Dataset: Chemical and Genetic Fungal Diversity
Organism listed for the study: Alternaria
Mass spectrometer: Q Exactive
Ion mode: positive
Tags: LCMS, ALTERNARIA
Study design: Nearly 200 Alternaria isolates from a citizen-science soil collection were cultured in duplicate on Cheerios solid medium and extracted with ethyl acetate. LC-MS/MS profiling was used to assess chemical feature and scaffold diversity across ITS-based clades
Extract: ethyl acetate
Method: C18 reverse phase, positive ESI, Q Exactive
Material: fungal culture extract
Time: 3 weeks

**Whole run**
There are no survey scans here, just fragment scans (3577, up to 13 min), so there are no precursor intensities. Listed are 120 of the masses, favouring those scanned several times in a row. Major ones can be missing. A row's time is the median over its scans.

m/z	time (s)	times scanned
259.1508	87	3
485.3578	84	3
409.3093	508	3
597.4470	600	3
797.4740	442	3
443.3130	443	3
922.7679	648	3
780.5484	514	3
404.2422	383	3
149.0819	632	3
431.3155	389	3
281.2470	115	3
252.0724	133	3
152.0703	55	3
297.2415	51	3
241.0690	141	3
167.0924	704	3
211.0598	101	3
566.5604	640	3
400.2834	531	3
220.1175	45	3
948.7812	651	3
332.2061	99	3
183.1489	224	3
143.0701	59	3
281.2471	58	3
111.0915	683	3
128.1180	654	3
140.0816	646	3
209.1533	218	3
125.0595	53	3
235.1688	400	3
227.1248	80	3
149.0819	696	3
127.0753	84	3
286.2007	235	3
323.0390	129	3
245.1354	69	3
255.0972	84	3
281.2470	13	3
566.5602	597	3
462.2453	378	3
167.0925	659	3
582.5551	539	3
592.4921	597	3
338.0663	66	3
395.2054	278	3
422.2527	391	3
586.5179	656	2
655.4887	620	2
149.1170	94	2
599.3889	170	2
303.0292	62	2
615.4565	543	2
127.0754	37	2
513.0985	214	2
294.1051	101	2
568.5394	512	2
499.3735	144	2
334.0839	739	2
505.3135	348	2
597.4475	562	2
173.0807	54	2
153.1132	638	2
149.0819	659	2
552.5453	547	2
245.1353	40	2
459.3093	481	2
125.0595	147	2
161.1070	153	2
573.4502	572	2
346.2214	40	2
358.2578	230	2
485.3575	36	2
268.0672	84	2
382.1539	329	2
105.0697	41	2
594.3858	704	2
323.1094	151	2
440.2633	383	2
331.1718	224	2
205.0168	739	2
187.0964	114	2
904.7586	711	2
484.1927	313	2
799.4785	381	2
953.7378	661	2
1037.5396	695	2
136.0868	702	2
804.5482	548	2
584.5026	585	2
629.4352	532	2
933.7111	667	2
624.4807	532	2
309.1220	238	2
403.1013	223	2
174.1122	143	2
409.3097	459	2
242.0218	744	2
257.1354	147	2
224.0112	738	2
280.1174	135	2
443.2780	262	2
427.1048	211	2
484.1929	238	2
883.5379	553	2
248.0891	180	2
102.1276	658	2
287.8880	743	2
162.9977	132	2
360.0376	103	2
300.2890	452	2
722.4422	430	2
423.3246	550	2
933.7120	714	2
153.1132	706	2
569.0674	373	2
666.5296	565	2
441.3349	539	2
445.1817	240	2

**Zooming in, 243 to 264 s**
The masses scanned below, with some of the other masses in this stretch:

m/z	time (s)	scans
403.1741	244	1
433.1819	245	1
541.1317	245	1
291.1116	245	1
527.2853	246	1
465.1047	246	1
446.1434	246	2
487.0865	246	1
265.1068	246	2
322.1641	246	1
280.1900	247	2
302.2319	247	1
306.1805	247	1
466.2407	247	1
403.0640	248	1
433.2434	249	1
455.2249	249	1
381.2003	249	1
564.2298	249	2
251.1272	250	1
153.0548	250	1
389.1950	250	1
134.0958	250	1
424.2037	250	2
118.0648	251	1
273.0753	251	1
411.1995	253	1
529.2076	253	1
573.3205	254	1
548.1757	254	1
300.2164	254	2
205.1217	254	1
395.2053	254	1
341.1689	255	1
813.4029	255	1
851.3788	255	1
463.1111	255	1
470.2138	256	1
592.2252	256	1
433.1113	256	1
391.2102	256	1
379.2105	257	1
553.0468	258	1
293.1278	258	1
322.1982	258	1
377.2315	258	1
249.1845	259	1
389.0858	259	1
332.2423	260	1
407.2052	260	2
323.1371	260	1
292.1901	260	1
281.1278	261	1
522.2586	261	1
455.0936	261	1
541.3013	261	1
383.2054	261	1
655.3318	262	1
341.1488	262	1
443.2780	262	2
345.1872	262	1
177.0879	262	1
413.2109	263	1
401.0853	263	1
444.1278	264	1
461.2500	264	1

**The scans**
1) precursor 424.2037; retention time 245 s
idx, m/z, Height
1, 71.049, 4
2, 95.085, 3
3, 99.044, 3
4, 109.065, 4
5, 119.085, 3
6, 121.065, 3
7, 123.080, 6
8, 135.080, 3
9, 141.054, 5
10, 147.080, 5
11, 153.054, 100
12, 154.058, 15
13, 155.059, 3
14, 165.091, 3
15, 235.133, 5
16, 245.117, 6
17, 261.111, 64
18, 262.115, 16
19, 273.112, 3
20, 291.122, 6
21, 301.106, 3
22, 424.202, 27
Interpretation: Low-mass fragments fit 153.054 C8H9O3+, 123.080 C8H11O+.

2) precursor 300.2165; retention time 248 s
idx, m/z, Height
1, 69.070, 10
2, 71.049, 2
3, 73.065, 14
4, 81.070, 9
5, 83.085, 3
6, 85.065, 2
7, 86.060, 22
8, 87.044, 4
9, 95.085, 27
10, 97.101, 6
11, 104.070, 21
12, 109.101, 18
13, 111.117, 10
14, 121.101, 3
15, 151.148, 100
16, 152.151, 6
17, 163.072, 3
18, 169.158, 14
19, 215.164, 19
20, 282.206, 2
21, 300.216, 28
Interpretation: Assigned ions: 215.164 C12H23O3+, 151.148 C11H19+, 109.101 C8H13+, 104.070 C4H10NO2+, 95.085 C7H11+, 86.060 C4H8NO+. Composition C16H30NO4+; not identified further. Estimated probability 0.98.

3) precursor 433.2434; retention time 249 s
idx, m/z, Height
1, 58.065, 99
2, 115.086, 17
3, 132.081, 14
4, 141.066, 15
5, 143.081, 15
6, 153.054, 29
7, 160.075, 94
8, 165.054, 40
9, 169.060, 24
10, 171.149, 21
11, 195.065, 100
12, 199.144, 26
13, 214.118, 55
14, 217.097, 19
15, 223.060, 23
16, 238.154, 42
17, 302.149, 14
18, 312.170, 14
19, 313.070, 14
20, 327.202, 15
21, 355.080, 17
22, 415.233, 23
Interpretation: Precursor loses H2O to 415.233. Fragment formulas: 195.065 C10H11O4+, 160.075 C10H10NO+, 58.065 C3H8N+. Tentatively CC(C)CC1NC(=O)C(C)N(C)C(=O)CNC(=O)C(C(O)c2ccccc2)N(C)C1=O or a related isomer (C22H32N4O5, [M+H]+). Estimated probability 0.61. Likely class: Carboxylic acids and derivatives.

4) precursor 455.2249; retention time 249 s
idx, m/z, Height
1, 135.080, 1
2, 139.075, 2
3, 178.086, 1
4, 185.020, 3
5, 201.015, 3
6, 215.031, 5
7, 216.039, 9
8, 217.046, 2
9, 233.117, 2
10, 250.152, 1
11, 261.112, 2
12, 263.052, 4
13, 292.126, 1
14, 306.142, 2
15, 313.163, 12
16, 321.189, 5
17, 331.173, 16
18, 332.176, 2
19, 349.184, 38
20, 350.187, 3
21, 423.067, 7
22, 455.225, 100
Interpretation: Appears at about the same time as scan 3, and together they fit one molecule, C22H32N4O5, as [M+H]+ there and [M+Na]+ here. So this ion is probably C22H32N4NaO5+.
Ranked candidates for C22H32N4O5 [M+Na]+: CC(C)CC1NC(=O)C(C)N(C)C(=O)CNC(=O)C(C(O)c2ccccc2)N(C)C1=O: 0.51; none of these: 0.49

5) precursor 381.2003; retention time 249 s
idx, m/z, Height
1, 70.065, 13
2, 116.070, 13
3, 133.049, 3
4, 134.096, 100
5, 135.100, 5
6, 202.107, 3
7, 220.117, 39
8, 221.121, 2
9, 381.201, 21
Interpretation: Tentative composition C19H29N2O6+. This scan alone may not settle the call. Estimated probability 0.71.

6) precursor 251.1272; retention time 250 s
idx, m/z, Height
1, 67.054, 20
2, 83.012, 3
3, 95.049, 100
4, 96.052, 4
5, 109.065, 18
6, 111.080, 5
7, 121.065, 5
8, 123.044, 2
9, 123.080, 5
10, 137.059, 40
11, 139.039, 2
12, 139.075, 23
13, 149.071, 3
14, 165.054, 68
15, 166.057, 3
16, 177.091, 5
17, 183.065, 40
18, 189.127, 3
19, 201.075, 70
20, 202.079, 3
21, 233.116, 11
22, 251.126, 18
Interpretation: Ion C14H19O4+, likely [M+H]+ of C14H18O4; structure open. Estimated probability 0.96.

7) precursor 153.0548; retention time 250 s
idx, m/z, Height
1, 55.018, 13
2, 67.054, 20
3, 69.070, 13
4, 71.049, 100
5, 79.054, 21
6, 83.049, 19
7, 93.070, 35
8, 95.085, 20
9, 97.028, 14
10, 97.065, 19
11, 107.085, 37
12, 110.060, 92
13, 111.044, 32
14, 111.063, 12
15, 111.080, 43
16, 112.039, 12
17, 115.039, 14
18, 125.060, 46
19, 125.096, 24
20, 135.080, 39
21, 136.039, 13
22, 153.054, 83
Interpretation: Fragments: 125.060 C7H9O2+, 111.044 C6H7O2+, 71.049 C4H7O+. Composition C8H9O3+; not identified further. Estimated probability 1.00.

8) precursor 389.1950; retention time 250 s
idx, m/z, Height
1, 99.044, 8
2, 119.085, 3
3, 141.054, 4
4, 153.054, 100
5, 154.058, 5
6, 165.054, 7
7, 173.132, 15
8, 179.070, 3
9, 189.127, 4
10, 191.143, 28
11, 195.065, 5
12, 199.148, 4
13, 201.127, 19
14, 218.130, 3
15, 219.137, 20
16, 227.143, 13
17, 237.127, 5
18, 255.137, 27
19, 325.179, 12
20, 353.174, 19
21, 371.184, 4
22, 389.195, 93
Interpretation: Fragment formulas: 191.143 C13H19O+, 153.054 C8H9O3+. Composition C22H29O6+; not identified further. Estimated probability 1.00. Likely class: Naphthopyrans.

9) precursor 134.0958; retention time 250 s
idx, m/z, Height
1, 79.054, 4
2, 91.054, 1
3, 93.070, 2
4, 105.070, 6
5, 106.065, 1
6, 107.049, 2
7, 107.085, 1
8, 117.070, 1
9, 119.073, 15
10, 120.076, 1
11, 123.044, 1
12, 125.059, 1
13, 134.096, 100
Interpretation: Assigned product ions: 105.070 C8H9+, 93.070 C7H9+, 79.054 C6H7+. Composition C9H12N+; not identified further. Estimated probability 1.00.
Ranked candidates: Halostachine, CNCC(O)c1ccccc1 as [M+H-H2O]+: 0.08; 2-methyl-1H-azonine, Cc1ccccccc[nH]1 as [M+H]+: 0.06; 3-methyl-1H-azonine, Cc1cccccc[nH]c1 as [M+H]+: 0.04; none of these: 0.82

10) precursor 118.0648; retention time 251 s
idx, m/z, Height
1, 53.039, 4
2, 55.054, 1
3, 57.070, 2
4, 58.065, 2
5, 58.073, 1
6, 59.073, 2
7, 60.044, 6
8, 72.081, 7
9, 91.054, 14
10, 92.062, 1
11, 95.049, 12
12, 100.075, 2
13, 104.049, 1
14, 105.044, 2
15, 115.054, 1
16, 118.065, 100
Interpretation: Precursor loses HCN to 91.054. Assigned ions: 104.049 C7H6N+, 91.054 C7H7+, 53.039 C4H5+. Composition C8H8N+; not identified further.

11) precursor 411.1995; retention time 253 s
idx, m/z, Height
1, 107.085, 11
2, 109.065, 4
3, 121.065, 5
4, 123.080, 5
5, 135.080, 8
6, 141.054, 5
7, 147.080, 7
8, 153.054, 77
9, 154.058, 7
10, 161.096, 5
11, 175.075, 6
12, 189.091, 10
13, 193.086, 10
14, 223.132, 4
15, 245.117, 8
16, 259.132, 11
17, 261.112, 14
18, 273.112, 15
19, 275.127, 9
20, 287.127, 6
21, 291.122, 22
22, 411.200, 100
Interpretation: Low-mass fragments fit 153.054 C8H9O3+, 141.054 C7H9O3+, 135.080 C9H11O+, 123.080 C8H11O+, 107.085 C8H11+.

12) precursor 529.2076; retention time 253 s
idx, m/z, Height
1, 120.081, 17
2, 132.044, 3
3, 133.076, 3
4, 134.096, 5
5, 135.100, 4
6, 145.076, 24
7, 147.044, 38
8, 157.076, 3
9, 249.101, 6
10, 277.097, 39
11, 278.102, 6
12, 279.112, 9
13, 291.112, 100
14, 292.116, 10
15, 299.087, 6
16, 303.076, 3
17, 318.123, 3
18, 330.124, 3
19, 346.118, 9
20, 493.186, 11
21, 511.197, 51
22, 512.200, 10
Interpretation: Assigned product ions: 511.197 C29H27N4O5+, 291.112 C18H15N2O2+, 277.097 C17H13N2O2+, 147.044 C9H7O2+, 145.076 C9H9N2+, 120.081 C8H10N+. Ion C29H29N4O6+, likely [M+H]+ of C29H28N4O6; structure open. Estimated probability 0.98. Likely class: Carboxylic acids and derivatives.

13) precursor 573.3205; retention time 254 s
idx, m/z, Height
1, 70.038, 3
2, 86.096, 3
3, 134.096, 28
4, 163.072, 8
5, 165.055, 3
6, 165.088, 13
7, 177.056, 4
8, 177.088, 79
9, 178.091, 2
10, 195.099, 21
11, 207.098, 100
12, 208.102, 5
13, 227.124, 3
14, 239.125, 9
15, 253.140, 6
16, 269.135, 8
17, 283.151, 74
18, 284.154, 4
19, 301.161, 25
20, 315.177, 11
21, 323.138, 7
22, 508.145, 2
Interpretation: Low-mass fragments fit 134.096 C9H12N+.

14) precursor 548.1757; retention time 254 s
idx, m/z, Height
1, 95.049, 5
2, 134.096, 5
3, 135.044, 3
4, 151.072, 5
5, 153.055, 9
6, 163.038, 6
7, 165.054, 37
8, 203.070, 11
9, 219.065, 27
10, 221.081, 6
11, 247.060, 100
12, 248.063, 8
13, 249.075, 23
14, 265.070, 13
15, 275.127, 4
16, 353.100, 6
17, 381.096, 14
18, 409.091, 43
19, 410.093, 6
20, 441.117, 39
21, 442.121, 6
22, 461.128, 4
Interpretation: Low-mass fragments fit 153.055 C8H9O3+, 95.049 C6H7O+.

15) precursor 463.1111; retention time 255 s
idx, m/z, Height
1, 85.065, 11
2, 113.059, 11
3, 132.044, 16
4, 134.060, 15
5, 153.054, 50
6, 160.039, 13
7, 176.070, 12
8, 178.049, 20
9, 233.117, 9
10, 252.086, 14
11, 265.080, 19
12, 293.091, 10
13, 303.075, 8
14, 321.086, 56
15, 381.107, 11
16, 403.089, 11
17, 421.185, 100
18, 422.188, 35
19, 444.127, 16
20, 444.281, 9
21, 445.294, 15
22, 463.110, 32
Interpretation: Low-mass fragments fit 153.054 C8H9O3+, 113.059 C6H9O2+, 85.065 C5H9O+.

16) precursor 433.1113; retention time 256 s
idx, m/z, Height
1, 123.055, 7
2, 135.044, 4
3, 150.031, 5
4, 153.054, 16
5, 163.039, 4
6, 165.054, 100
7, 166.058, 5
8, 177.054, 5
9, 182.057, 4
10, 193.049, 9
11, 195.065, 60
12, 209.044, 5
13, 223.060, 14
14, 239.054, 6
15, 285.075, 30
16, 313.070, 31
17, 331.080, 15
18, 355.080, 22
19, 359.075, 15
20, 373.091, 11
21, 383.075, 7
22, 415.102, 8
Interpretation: Assigned ions: 195.065 C10H11O4+, 165.054 C9H9O3+. Composition C21H21O10+; not identified further. Estimated probability 0.93.

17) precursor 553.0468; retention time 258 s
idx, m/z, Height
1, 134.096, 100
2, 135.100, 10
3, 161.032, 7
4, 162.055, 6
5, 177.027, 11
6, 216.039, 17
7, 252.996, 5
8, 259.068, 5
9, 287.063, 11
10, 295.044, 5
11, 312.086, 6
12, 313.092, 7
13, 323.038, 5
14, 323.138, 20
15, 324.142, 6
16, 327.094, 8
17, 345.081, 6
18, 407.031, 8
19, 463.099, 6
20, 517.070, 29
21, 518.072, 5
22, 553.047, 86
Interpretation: Precursor loses HCl to 517.070. Low-mass fragments fit 134.096 C9H12N+. Candidate ion formulas, none certain: C21H23ClN2NaO8S2+ 0.13.

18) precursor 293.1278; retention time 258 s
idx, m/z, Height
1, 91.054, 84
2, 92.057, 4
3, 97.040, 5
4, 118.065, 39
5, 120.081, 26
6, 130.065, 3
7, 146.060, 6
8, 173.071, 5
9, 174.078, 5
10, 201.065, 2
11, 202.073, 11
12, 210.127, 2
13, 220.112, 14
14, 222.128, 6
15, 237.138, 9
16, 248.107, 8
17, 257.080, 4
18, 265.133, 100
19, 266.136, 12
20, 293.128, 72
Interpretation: Assigned ions: 265.133 C17H17N2O+, 118.065 C8H8N+, 91.054 C7H7+. Composition C18H17N2O2+; not identified further. Estimated probability 0.98.

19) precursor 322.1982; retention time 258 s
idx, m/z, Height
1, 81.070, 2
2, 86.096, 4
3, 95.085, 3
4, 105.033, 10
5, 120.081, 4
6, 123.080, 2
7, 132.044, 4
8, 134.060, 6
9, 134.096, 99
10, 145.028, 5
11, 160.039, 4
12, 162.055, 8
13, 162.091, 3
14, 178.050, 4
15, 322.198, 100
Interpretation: Composition C16H29NNaO4+; not identified further. Another ion of the same compound would help confirm this. Estimated probability 0.95.

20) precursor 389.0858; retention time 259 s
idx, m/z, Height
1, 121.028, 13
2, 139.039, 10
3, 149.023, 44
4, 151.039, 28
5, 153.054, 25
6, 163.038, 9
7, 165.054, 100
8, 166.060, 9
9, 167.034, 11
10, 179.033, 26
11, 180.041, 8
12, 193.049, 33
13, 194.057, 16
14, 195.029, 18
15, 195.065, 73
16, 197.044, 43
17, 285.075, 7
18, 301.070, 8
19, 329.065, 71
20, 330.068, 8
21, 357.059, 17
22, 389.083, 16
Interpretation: Assigned product ions: 329.065 C17H13O7+, 197.044 C9H9O5+, 195.065 C10H11O4+, 193.049 C10H9O4+, 165.054 C9H9O3+, 149.023 C8H5O3+. Composition C19H17O9+; not identified further. Estimated probability 0.99.

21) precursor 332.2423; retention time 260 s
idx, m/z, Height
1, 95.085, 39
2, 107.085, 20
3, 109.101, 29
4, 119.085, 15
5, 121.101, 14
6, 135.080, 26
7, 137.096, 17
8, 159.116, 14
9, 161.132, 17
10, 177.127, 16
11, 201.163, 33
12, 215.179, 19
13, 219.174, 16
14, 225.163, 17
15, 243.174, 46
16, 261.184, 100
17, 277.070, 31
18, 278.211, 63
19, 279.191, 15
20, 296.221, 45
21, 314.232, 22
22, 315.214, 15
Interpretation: Peaks explained: 296.221 C17H30NO3+, 278.211 C17H28NO2+, 261.184 C17H25O2+, 243.174 C17H23O+, 201.163 C15H21+, 95.085 C7H11+. Ion C17H34NO5+, likely [M+H]+ of C17H33NO5; structure open. Estimated probability 0.95.

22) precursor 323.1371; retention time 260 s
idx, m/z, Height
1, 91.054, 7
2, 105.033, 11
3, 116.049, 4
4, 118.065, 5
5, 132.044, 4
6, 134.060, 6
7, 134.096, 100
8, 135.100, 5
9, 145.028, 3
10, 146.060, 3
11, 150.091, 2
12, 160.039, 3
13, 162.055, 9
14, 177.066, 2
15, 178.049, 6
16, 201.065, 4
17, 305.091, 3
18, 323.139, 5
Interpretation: Low-mass fragments fit 134.096 C9H12N+, 91.054 C7H7+. Candidate ion formulas, none certain: C19H19N2O3+ 0.10.

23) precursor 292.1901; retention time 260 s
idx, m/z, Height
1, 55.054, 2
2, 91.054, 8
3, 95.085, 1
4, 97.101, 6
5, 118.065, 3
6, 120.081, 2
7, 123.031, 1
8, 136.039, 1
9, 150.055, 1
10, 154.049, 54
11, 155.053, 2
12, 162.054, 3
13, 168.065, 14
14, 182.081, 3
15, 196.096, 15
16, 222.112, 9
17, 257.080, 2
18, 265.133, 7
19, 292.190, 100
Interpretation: Assigned product ions: 222.112 C12H16NO3+, 196.096 C10H14NO3+, 168.065 C8H10NO3+, 154.049 C7H8NO3+. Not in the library, but it fragments like 2-hydroxy-6,6a,8,10-tetramethyl-6,7,8,9,10,10a-hexahydroisochromeno[4,3-c]pyridin-1-one (CC1CC(C)C2c3c(ccn(O)c3=O)OC(C)C2(C)C1) offset by +14.0157 = +CH2. Ion C17H26NO3+, neutral C17H25NO3. Reads as one more CH2 (methylated form or homolog). Treat the relationship as a lead only.

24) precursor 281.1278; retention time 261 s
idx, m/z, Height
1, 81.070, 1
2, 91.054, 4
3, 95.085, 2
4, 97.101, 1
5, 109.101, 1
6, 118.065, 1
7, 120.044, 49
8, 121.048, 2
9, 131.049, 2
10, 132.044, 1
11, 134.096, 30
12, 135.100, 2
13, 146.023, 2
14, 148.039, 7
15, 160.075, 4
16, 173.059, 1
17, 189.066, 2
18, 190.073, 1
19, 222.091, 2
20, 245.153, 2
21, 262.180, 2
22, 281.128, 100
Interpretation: Peaks explained: 134.096 C9H12N+, 120.044 C7H6NO+. [M+H]+ of cyclopeptine (C17H16N2O2); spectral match. O=C1c2ccccc2N=C(O)C(Cc2ccccc2)N1C. Class: Benzodiazepines.

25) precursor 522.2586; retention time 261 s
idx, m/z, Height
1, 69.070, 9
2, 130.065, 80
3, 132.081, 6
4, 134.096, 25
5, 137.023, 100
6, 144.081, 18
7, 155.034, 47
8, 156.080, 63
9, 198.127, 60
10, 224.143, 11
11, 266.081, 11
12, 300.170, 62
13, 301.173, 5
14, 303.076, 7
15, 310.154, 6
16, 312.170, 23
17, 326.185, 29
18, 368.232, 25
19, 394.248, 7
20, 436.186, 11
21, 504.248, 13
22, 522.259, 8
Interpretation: Fragment formulas: 300.170 C17H22N3O2+, 156.080 C11H10N+, 137.023 C7H5O3+, 130.065 C9H8N+. Ion C29H36N3O6+, likely [M+H]+ of C29H35N3O6; structure open. Estimated probability 0.99.

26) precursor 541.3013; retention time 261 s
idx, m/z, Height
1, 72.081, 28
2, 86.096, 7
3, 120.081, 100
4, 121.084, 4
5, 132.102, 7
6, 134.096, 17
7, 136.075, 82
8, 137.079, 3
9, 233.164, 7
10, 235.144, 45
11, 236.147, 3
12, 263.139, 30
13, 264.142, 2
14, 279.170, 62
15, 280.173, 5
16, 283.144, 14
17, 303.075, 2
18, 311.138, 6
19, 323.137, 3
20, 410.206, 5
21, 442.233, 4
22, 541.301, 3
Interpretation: Peaks explained: 136.075 C8H10NO+, 120.081 C8H10N+. Ion C29H41N4O6+, likely [M+H]+ of C29H40N4O6; structure open. Estimated probability 0.99. Likely class: Polypeptides.
Ranked candidates for C29H40N4O6 [M+H]+: CC(C)CC(NC(=O)C(Cc1ccccc1)NC(=O)C(Cc1ccc(O)cc1)NC(=O)C(N)C(C)C)C(=O)O (in silico): 0.17; none of these: 0.83

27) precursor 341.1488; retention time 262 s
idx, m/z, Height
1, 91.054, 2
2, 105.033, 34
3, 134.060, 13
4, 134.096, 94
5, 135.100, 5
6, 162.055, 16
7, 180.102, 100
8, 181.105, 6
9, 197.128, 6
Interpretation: Fragments: 180.102 C10H14NO2+, 134.096 C9H12N+. Ion C19H21N2O4+, likely [M+H]+ of C19H20N2O4; structure open. Estimated probability 1.00. Likely class: Carboxylic acids and derivatives.
Ranked candidates for C19H20N2O4 [M+H]+: CN(C(=O)CNC(=O)c1ccccc1)C(Cc1ccccc1)C(=O)O (in silico): 0.20; none of these: 0.80

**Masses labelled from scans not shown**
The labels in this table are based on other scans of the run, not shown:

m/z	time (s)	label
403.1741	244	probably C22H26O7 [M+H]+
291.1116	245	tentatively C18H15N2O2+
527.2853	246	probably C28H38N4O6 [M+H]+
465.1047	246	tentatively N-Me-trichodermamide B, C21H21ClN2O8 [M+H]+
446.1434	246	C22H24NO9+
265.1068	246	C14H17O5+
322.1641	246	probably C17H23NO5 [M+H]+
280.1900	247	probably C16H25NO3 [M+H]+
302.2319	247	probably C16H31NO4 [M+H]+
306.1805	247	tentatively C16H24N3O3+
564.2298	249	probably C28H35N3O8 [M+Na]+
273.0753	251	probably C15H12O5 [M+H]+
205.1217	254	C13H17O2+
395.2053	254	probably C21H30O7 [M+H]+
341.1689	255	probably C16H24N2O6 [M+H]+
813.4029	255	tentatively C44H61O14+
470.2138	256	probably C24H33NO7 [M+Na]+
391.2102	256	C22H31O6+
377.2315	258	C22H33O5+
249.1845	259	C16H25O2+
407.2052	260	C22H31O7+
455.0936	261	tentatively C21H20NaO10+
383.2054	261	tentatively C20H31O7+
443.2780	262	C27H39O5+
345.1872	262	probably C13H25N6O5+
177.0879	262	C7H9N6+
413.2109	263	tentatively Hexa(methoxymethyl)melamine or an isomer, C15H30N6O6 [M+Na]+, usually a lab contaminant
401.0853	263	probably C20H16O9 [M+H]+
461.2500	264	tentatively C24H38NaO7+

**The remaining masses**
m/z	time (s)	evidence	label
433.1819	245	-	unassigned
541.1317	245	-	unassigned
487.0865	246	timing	probably [M+Na]+ of the molecule that gives 465.1047 (tentatively N-Me-trichodermamide B)
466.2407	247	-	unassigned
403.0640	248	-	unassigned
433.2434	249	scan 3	tentatively CC(C)CC1NC(=O)C(C)N(C)C(=O)CNC(=O)C(C(O)c2ccccc2)N(C)C1=O or an isomer, C22H32N4O5 [M+H]+
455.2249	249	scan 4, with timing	probably [M+Na]+ of the molecule that gives 433.2434 (C22H32N4O5)
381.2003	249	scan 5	tentatively C19H29N2O6+
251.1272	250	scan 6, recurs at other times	probably C14H18O4 [M+H]+ (perhaps background, or a peak's tail)
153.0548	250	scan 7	C8H9O3+
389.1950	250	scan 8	C22H29O6+
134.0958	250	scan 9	C9H12N+
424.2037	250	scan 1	unassigned
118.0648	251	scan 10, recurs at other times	probably C8H8N+ (perhaps background, or a peak's tail)
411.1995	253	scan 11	unassigned
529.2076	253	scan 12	probably C29H28N4O6 [M+H]+
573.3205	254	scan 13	unassigned
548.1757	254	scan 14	unassigned
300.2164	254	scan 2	C16H30NO4+
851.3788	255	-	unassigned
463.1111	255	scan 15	unassigned
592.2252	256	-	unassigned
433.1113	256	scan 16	C21H21O10+
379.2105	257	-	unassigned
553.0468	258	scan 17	unassigned
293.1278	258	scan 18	C18H17N2O2+
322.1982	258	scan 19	probably C16H29NNaO4+
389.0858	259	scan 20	C19H17O9+
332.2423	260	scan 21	probably C17H33NO5 [M+H]+
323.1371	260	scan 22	unassigned
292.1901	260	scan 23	C17H26NO3+
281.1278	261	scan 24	putatively cyclopeptine, C17H16N2O2 [M+H]+
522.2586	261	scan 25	probably C29H35N3O6 [M+H]+
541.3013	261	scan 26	probably C29H40N4O6 [M+H]+
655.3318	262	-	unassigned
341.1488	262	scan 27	probably C19H20N2O4 [M+H]+
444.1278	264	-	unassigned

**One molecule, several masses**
- At 246 s, 2 masses probably come from one molecule, tentatively N-Me-trichodermamide B (C21H21ClN2O8): 465.1047 [M+H]+ and 487.0865 [M+Na]+.
- At 249 s, 2 masses probably come from one molecule, tentatively CC(C)CC1NC(=O)C(C)N(C)C(=O)CNC(=O)C(C(O)c2ccccc2)N(C)C1=O or an isomer (C22H32N4O5): 433.2434 [M+H]+ and 455.2249 [M+Na]+.